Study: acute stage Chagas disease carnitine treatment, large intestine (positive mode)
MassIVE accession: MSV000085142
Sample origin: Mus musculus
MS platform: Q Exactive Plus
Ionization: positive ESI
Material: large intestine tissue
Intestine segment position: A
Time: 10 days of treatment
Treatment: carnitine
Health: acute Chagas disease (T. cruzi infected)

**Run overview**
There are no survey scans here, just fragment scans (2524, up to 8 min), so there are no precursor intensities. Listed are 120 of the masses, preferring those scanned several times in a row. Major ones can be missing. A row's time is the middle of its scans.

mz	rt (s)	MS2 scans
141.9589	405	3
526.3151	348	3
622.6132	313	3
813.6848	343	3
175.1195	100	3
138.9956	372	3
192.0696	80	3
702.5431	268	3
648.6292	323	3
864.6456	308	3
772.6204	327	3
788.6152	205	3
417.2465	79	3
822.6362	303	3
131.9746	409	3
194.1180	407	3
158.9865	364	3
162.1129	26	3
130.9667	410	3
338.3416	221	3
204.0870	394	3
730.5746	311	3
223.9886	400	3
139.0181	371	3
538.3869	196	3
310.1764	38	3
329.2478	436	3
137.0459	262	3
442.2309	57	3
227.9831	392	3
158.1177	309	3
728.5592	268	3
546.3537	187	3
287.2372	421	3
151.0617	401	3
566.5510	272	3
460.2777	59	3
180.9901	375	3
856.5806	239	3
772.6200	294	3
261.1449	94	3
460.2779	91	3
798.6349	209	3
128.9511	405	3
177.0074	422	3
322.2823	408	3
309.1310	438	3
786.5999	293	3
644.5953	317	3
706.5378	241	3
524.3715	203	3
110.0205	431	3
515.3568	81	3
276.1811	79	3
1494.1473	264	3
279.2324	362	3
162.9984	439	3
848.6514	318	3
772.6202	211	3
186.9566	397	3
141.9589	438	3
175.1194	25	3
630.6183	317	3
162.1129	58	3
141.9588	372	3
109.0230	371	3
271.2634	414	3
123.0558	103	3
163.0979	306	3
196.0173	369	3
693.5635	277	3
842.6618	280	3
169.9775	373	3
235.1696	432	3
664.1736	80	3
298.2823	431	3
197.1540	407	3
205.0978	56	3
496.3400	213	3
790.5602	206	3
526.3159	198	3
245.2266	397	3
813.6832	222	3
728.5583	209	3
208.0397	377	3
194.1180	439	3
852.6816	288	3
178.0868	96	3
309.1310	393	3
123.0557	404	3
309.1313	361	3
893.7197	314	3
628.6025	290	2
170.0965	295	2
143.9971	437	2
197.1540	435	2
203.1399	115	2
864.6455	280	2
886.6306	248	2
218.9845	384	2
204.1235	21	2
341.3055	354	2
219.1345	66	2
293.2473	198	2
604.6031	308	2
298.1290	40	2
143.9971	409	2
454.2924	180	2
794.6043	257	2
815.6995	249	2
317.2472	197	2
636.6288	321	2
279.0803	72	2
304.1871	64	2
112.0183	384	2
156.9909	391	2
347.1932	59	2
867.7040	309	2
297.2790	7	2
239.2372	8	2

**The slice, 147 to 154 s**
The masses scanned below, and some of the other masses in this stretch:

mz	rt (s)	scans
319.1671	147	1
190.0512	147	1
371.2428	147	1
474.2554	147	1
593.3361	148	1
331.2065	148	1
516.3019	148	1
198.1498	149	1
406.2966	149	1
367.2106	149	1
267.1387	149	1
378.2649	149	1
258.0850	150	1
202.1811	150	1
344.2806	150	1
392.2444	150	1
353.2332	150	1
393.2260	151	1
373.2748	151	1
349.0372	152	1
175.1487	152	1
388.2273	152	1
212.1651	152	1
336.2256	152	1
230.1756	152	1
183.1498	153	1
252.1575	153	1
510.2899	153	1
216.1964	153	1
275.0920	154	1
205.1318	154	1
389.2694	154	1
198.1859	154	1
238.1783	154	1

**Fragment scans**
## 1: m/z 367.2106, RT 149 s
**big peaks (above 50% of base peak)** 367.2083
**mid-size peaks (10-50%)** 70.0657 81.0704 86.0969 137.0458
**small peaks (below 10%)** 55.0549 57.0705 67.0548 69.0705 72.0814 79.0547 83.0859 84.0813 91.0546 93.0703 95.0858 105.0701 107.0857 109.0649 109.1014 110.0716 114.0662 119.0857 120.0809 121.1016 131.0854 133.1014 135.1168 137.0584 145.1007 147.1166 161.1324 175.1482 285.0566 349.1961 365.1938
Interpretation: Small ions: 161.1324 C12H17+, 147.1166 C11H15+, 145.1007 C11H13+, 135.1168 C10H15+, 133.1014 C10H13+, 131.0854 C10H11+, 121.1016 C9H13+, 120.0809 C8H10N+, 119.0857 C9H11+, 114.0662 C4H8N3O+, 109.1014 C8H13+, 107.0857 C8H11+, 105.0701 C8H9+, 95.0858 C7H11+, 93.0703 C7H9+, 91.0546 C7H7+, 86.0969 C5H12N+, 84.0813 C5H10N+, 83.0859 C6H11+, 81.0704 C6H9+, 79.0547 C6H7+, 72.0814 C4H10N+, 70.0657 C4H8N+, 69.0705 C5H9+, 67.0548 C5H7+, 57.0705 C4H9+, 55.0549 C4H7+. Formula: undetermined. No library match.

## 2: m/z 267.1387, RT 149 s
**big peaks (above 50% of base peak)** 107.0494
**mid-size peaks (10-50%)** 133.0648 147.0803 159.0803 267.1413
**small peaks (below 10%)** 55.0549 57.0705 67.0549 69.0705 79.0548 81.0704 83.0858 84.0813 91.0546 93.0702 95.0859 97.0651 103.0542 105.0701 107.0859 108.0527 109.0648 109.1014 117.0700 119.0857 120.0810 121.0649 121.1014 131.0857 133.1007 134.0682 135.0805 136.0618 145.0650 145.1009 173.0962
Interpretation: Likely formula C18H18O2 ([M+H]+, ion C18H19O2+).
Fragment ions: 267.1413: C18H19O2+ precursor; 173.0962: C12H13O+ (loss of C6H6O); 159.0803: C11H11O+; 147.0803: C10H11O+; 133.0648: C9H9O+; 121.0649: C8H9O+; 107.0494: C7H7O+; 105.0701: C8H9+; 95.0859: C7H11+; 93.0702: C7H9+; 91.0546: C7H7+; 81.0704: C6H9+; 79.0548: C6H7+; 67.0549: C5H7+
Structure candidates for C18H18O2 [M+H]+, most likely first: 0.08 4b,5,6,10b,11,12-hexahydrochrysene-2,8-diol, Oc1ccc2c(c1)CCC1c3ccc(O)cc3CCC21; 0.05 Oc1ccc2c(c1)CCC1(C2)Cc2ccc(O)cc2C1; 0.04 Oc1ccc2c(c1)CC1(CC2)Cc2ccc(O)cc2C1; 0.83 other

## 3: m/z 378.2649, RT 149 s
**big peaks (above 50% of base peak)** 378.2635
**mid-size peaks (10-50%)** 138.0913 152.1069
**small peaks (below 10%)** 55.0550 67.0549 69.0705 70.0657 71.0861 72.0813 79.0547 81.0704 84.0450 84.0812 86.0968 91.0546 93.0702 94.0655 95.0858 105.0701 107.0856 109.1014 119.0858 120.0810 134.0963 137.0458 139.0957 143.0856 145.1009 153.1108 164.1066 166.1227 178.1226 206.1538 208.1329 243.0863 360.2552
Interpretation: The ion is best explained as C22H36NO4+.
Fragment ions: 378.2635: C22H36NO4+ precursor; 360.2552: C22H34NO3+ (loss of H2O); 208.1329: C12H18NO2+; 206.1538: C13H20NO+; 178.1226: C11H16NO+; 166.1227: C10H16NO+; 164.1066: C10H14NO+; 152.1069: C9H14NO+; 145.1009: C11H13+; 143.0856: C11H11+; 138.0913: C8H12NO+; 134.0963: C9H12N+; 120.0810: C8H10N+; 119.0858: C9H11+; 109.1014: C8H13+; 107.0856: C8H11+; 105.0701: C8H9+; 95.0858: C7H11+; 94.0655: C6H8N+; 93.0702: C7H9+; 91.0546: C7H7+; 86.0968: C5H12N+; 84.0812: C5H10N+; 84.0450: C4H6NO+; 81.0704: C6H9+; 79.0547: C6H7+; 72.0813: C4H10N+; 71.0861: C5H11+; 70.0657: C4H8N+; 69.0705: C5H9+; 67.0549: C5H7+; 55.0550: C4H7+

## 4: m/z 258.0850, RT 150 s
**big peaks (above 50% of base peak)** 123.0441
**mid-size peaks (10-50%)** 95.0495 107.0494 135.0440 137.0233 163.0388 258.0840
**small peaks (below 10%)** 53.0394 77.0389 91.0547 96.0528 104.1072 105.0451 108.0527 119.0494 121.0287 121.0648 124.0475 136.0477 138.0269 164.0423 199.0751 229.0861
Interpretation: [M+H]+ of C15H12O4; best candidate, uncertain: Dihydrodaidzein, O=C1c2ccc(O)cc2OCC1c1ccc(O)cc1. What was isolated is the M+1 isotope of that ion.

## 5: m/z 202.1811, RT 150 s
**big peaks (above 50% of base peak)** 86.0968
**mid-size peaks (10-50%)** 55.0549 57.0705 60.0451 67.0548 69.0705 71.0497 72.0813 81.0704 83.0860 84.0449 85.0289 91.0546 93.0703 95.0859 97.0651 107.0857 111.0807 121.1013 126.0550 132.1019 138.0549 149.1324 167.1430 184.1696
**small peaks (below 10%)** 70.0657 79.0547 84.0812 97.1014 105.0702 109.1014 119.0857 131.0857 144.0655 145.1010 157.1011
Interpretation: Ion formula probably C11H24NO2+.
Fragment ions: 184.1696: C11H22NO+ (loss of H2O); 167.1430: C11H19O+ (loss of H2O + NH3); 149.1324: C11H17+ (loss of 2 H2O + NH3); 132.1019: C6H14NO2+ (loss of C5H10); 121.1013: C9H13+; 111.0807: C7H11O+; 109.1014: C8H13+; 107.0857: C8H11+; 105.0702: C8H9+; 97.1014: C7H13+; 97.0651: C6H9O+; 95.0859: C7H11+; 93.0703: C7H9+; 91.0546: C7H7+; 86.0968: C5H12N+; 85.0289: C4H5O2+; 84.0812: C5H10N+; 84.0449: C4H6NO+; 83.0860: C6H11+; 81.0704: C6H9+; 79.0547: C6H7+; 72.0813: C4H10N+; 71.0497: C4H7O+; 70.0657: C4H8N+; 69.0705: C5H9+; 67.0548: C5H7+; 60.0451: C2H6NO+; 57.0705: C4H9+; 55.0549: C4H7+
Structure candidates for C11H23NO2 [M+H]+, most likely first: 0.19 11-aminoundecanoicacid, NCCCCCCCCCCC(=O)O; 0.81 other

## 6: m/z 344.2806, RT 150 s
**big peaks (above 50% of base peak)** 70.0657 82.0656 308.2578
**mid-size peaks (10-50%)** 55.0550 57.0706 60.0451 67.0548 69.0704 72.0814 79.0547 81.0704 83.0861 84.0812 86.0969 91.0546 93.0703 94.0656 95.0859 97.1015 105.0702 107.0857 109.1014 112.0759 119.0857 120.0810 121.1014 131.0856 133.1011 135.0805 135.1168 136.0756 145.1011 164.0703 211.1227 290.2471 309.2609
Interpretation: Ion formula probably C19H38NO4+.
Fragment ions: 308.2578: C19H34NO2+ (loss of 2 H2O); 290.2471: C19H32NO+ (loss of 3 H2O); 145.1011: C11H13+; 135.1168: C10H15+; 135.0805: C9H11O+; 133.1011: C10H13+; 131.0856: C10H11+; 121.1014: C9H13+; 119.0857: C9H11+; 109.1014: C8H13+; 107.0857: C8H11+; 105.0702: C8H9+; 97.1015: C7H13+; 95.0859: C7H11+; 93.0703: C7H9+; 91.0546: C7H7+; 83.0861: C6H11+; 81.0704: C6H9+; 79.0547: C6H7+; 69.0704: C5H9+; 67.0548: C5H7+; 57.0706: C4H9+; 55.0550: C4H7+

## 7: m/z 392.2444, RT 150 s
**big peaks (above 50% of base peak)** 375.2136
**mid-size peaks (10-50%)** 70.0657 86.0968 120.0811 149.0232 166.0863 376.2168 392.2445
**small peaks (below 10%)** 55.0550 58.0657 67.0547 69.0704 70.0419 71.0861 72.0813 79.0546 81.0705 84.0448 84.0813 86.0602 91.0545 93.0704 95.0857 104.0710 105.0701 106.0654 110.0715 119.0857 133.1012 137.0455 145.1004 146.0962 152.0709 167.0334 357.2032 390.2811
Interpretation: Ion formula probably C22H34NO5+.

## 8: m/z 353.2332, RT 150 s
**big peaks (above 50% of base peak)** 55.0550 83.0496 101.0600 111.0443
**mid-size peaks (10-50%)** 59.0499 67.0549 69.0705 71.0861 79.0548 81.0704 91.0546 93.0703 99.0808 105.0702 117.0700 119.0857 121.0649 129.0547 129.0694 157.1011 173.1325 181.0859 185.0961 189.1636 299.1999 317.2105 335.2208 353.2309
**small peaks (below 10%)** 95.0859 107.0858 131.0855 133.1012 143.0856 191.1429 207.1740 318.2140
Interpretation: Ion formula C20H33O5+; adduct and structure open.
Fragment ions: 353.2309: C20H33O5+ precursor; 335.2208: C20H31O4+ (loss of H2O); 317.2105: C20H29O3+ (loss of 2 H2O); 299.1999: C20H27O2+ (loss of 3 H2O); 207.1740: C14H23O+; 191.1429: C13H19O+; 189.1636: C14H21+; 185.0961: C13H13O+; 181.0859: C10H13O3+; 173.1325: C13H17+; 157.1011: C12H13+; 143.0856: C11H11+; 133.1012: C10H13+; 131.0855: C10H11+; 129.0694: C10H9+; 129.0547: C6H9O3+; 121.0649: C8H9O+; 119.0857: C9H11+; 117.0700: C9H9+; 111.0443: C6H7O2+; 107.0858: C8H11+; 105.0702: C8H9+; 101.0600: C5H9O2+; 99.0808: C6H11O+; 95.0859: C7H11+; 93.0703: C7H9+; 91.0546: C7H7+; 83.0496: C5H7O+; 81.0704: C6H9+; 79.0548: C6H7+; 71.0861: C5H11+; 69.0705: C5H9+; 67.0549: C5H7+; 59.0499: C3H7O+; 55.0550: C4H7+

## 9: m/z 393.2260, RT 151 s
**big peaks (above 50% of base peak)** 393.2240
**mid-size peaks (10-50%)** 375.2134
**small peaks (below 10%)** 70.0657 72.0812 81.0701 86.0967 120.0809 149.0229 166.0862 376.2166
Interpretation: [M+Na]+ of C20H34O6; best candidate, uncertain: 6-keto-PGF1a, CCCCCC(O)C=CC1C(O)CC(O)C1CC(=O)CCCCC(=O)O.
Fragment ions: 393.2240: C20H34NaO6+ precursor; 375.2134: C20H32NaO5+ (loss of H2O); 149.0229: C8H5O3+; 81.0701: C6H9+
Structure candidates for C20H34O6 [M+Na]+, most likely first: 0.70 6-keto-PGF1a, CCCCCC(O)C=CC1C(O)CC(O)C1CC(=O)CCCCC(=O)O; 0.05 grayanotoxin III, CC1(O)CC23CC(O)C4(O)C(CC(O)C4(C)C)C(C)(O)C2CCC1C3O; 0.04 CC1(O)CC23CC1CCC2C(C)(O)C1CC(O)C(C)(C)C1(O)C(O)C3O; 0.03 Kalmanol, CC1(O)CC2(O)CC(O)C3(O)C(CC(O)C3(C)C)C(C)(O)C3CCC1C32; 0.18 other

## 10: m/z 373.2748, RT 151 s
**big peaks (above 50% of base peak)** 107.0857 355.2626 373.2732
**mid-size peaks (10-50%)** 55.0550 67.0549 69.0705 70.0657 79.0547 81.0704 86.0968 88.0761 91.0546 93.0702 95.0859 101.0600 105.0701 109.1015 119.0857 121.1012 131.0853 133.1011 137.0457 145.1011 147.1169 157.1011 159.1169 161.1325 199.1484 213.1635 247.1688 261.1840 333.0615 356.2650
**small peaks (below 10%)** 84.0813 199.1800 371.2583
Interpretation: Small ions: 161.1325 C12H17+, 159.1169 C12H15+, 157.1011 C12H13+, 147.1169 C11H15+, 145.1011 C11H13+, 133.1011 C10H13+, 131.0853 C10H11+, 121.1012 C9H13+, 119.0857 C9H11+, 109.1015 C8H13+, 107.0857 C8H11+, 105.0701 C8H9+, 101.0600 C5H9O2+, 95.0859 C7H11+, 93.0702 C7H9+, 91.0546 C7H7+, 88.0761 C4H10NO+, 86.0968 C5H12N+, 84.0813 C5H10N+, 81.0704 C6H9+, 79.0547 C6H7+, 70.0657 C4H8N+, 69.0705 C5H9+, 67.0549 C5H7+, 55.0550 C4H7+. Formula: undetermined. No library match.

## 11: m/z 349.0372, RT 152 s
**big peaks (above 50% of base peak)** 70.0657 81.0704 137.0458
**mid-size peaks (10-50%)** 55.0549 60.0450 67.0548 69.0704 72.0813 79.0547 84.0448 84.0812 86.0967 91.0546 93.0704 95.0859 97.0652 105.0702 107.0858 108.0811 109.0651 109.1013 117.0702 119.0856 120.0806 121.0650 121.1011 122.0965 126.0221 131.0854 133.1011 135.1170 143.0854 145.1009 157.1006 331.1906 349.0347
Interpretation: [M+K]+ of C12H14N4O4S, probably Sulfadimethoxine, COc1cc(NS(=O)(=O)c2ccc(N)cc2)nc(OC)n1. This scan alone may not settle the call.
Fragment ions: 349.0347: C12H14KN4O4S+ precursor; 137.0458: C5H5N4O+; 133.1011: C10H13+; 131.0854: C10H11+; 126.0221: C2H8NO3S+; 122.0965: C8H12N+; 121.1011: C9H13+; 121.0650: C8H9O+; 120.0806: C8H10N+; 119.0856: C9H11+; 117.0702: C9H9+; 109.1013: C8H13+; 109.0651: C7H9O+; 108.0811: C7H10N+; 107.0858: C8H11+; 105.0702: C8H9+; 97.0652: C6H9O+; 95.0859: C7H11+; 93.0704: C7H9+; 91.0546: C7H7+; 84.0812: C5H10N+; 84.0448: C4H6NO+; 81.0704: C6H9+; 79.0547: C6H7+; 72.0813: C4H10N+; 70.0657: C4H8N+; 69.0704: C5H9+; 67.0548: C5H7+; 60.0450: C2H6NO+; 55.0549: C4H7+
Structure candidates for C12H14N4O4S [M+K]+, most likely first: 0.75 Sulfadimethoxine, COc1cc(NS(=O)(=O)c2ccc(N)cc2)nc(OC)n1; 0.25 other

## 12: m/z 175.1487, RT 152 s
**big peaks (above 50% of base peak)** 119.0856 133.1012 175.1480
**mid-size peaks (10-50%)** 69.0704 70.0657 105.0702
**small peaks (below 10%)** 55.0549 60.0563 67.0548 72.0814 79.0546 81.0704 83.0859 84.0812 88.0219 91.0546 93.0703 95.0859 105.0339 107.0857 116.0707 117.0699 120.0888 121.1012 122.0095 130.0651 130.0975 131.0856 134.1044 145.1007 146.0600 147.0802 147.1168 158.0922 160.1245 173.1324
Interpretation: Neutral losses: C2H4 to 147.1168, C3H6 to 133.1012, C4H8 to 119.0856, C5H8 to 107.0857. Small ions: 147.1168 C11H15+, 145.1007 C11H13+, 133.1012 C10H13+, 131.0856 C10H11+, 121.1012 C9H13+, 119.0856 C9H11+, 117.0699 C9H9+, 107.0857 C8H11+, 105.0702 C8H9+, 95.0859 C7H11+, 93.0703 C7H9+, 91.0546 C7H7+, 83.0859 C6H11+, 81.0704 C6H9+, 79.0546 C6H7+, 69.0704 C5H9+, 67.0548 C5H7+, 55.0549 C4H7+. Formula: undetermined. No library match.

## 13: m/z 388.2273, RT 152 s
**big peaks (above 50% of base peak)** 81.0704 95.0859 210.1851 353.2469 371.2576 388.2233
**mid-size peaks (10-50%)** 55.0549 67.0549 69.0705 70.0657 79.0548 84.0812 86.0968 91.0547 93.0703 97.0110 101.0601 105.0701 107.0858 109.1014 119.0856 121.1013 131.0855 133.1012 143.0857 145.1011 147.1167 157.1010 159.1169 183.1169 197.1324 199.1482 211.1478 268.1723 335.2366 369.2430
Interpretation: Small ions: 159.1169 C12H15+, 157.1010 C12H13+, 147.1167 C11H15+, 145.1011 C11H13+, 143.0857 C11H11+, 133.1012 C10H13+, 131.0855 C10H11+, 121.1013 C9H13+, 119.0856 C9H11+, 109.1014 C8H13+, 107.0858 C8H11+, 105.0701 C8H9+, 101.0601 C5H9O2+, 95.0859 C7H11+, 93.0703 C7H9+, 91.0547 C7H7+, 86.0968 C5H12N+, 84.0812 C5H10N+, 81.0704 C6H9+, 79.0548 C6H7+, 70.0657 C4H8N+, 69.0705 C5H9+, 67.0549 C5H7+, 55.0549 C4H7+. Formula: undetermined. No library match.

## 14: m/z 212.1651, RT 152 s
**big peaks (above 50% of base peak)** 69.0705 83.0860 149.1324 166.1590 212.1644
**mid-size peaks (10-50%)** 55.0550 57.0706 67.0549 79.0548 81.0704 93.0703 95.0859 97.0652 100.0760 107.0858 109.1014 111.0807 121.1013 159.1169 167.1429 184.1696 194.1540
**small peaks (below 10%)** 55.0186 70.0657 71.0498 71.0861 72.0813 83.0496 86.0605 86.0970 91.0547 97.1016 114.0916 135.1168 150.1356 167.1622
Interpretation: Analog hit: Dodecanedioic acid | O=C(O)CCCCCCCCCCC(=O)O | [M+H-H2O]+ | delta -0.9840 | +HN -O. (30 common, 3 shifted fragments) That gives C12H22NO2+. Most simply O replaced by NH (such as acid to amide), position undetermined. Treat the relationship as a lead only.
Fragment ions: 212.1644: C12H22NO2+ precursor; 167.1429: C11H19O+ (loss of CH3NO); 166.1590: C11H20N+ (loss of CH2O2); 159.1169: C12H15+ (loss of 2 H2O + NH3); 149.1324: C11H17+ (loss of CH5NO2); 135.1168: C10H15+ (loss of C2H7NO2); 121.1013: C9H13+ (loss of C3H9NO2); 114.0916: C6H12NO+ (loss of C6H10O); 111.0807: C7H11O+; 109.1014: C8H13+; 107.0858: C8H11+; 97.1016: C7H13+; 97.0652: C6H9O+; 95.0859: C7H11+; 93.0703: C7H9+; 91.0547: C7H7+; 83.0860: C6H11+; 83.0496: C5H7O+; 81.0704: C6H9+; 79.0548: C6H7+; 71.0861: C5H11+; 71.0498: C4H7O+; 70.0657: C4H8N+; 69.0705: C5H9+; 67.0549: C5H7+; 57.0706: C4H9+; 55.0550: C4H7+

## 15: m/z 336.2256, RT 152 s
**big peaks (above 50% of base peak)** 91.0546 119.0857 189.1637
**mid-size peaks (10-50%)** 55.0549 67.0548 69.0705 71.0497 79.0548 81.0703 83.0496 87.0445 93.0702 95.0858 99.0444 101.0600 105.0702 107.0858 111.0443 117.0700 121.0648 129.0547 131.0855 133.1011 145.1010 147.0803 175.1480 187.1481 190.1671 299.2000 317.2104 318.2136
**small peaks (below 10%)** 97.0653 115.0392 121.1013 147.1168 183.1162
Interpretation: Ion formula probably C20H31O4+. What was isolated is the M+1 isotope of that ion.

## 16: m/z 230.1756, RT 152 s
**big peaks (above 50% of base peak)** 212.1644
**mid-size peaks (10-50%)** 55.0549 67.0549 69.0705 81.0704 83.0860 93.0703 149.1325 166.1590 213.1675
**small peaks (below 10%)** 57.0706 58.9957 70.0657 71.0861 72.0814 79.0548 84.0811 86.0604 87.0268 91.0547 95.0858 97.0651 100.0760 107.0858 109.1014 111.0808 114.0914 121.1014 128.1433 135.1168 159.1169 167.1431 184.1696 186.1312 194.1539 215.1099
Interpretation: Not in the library, but it fragments like Dodecanedioic acid (O=C(O)CCCCCCCCCCC(=O)O) offset by -0.9840 = +HN -O. (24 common, 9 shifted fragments) That gives C12H23NO3 ([M+H]+). The scaffold is a hypothesis.
Fragment ions: 212.1644: C12H22NO2+ (loss of H2O); 194.1539: C12H20NO+ (loss of 2 H2O); 184.1696: C11H22NO+ (loss of CH2O2); 167.1431: C11H19O+ (loss of CH5NO2); 166.1590: C11H20N+ (loss of CH2O2 + H2O); 159.1169: C12H15+; 149.1325: C11H17+; 135.1168: C10H15+; 121.1014: C9H13+; 114.0914: C6H12NO+; 111.0808: C7H11O+; 109.1014: C8H13+; 107.0858: C8H11+; 100.0760: C5H10NO+; 97.0651: C6H9O+; 95.0858: C7H11+; 93.0703: C7H9+; 91.0547: C7H7+; 84.0811: C5H10N+; 83.0860: C6H11+; 81.0704: C6H9+; 79.0548: C6H7+; 71.0861: C5H11+; 70.0657: C4H8N+; 69.0705: C5H9+; 67.0549: C5H7+; 57.0706: C4H9+; 55.0549: C4H7+

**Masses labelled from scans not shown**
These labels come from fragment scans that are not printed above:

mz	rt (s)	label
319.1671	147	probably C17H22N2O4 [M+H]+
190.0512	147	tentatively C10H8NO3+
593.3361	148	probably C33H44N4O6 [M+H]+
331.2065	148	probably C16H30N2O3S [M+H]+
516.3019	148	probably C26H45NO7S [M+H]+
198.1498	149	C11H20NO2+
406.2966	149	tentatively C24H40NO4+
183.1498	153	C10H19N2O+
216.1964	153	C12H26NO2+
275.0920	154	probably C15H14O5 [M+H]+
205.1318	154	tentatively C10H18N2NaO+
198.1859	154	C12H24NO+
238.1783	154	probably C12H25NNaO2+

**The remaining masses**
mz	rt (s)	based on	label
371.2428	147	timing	probably [M+H]+ of the molecule that gives 393.2260 (tentatively 6-keto-PGF1a)
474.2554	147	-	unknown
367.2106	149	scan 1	unknown
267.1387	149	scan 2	probably C18H18O2 [M+H]+
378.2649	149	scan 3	C22H36NO4+
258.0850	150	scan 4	perhaps an isotope peak of C15H13O4+
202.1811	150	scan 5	tentatively C11H24NO2+
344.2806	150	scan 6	tentatively C19H38NO4+
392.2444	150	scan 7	tentatively C22H34NO5+
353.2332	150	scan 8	C20H33O5+
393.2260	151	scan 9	tentatively 6-keto-PGF1a, C20H34O6 [M+Na]+
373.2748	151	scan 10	unknown
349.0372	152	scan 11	likely Sulfadimethoxine, C12H14N4O4S [M+K]+, often an added standard
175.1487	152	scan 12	unknown
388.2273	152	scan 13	unknown
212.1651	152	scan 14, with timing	probably [M+H-H2O]+ of the molecule that gives 230.1756 (C12H23NO3)
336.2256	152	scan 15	perhaps an isotope peak of C20H31O4+
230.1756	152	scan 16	probably C12H23NO3 [M+H]+
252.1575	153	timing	probably [M+Na]+ of the molecule that gives 230.1756 (C12H23NO3)
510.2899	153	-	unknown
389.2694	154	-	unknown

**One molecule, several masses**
- At 151 s, 2 masses probably come from one molecule, tentatively 6-keto-PGF1a (C20H34O6): 393.2260 [M+Na]+ and 371.2428 [M+H]+.
- At 152 s, 3 masses probably come from one molecule, C12H23NO3: 230.1756 [M+H]+, 252.1575 [M+Na]+ and 212.1651 [M+H-H2O]+.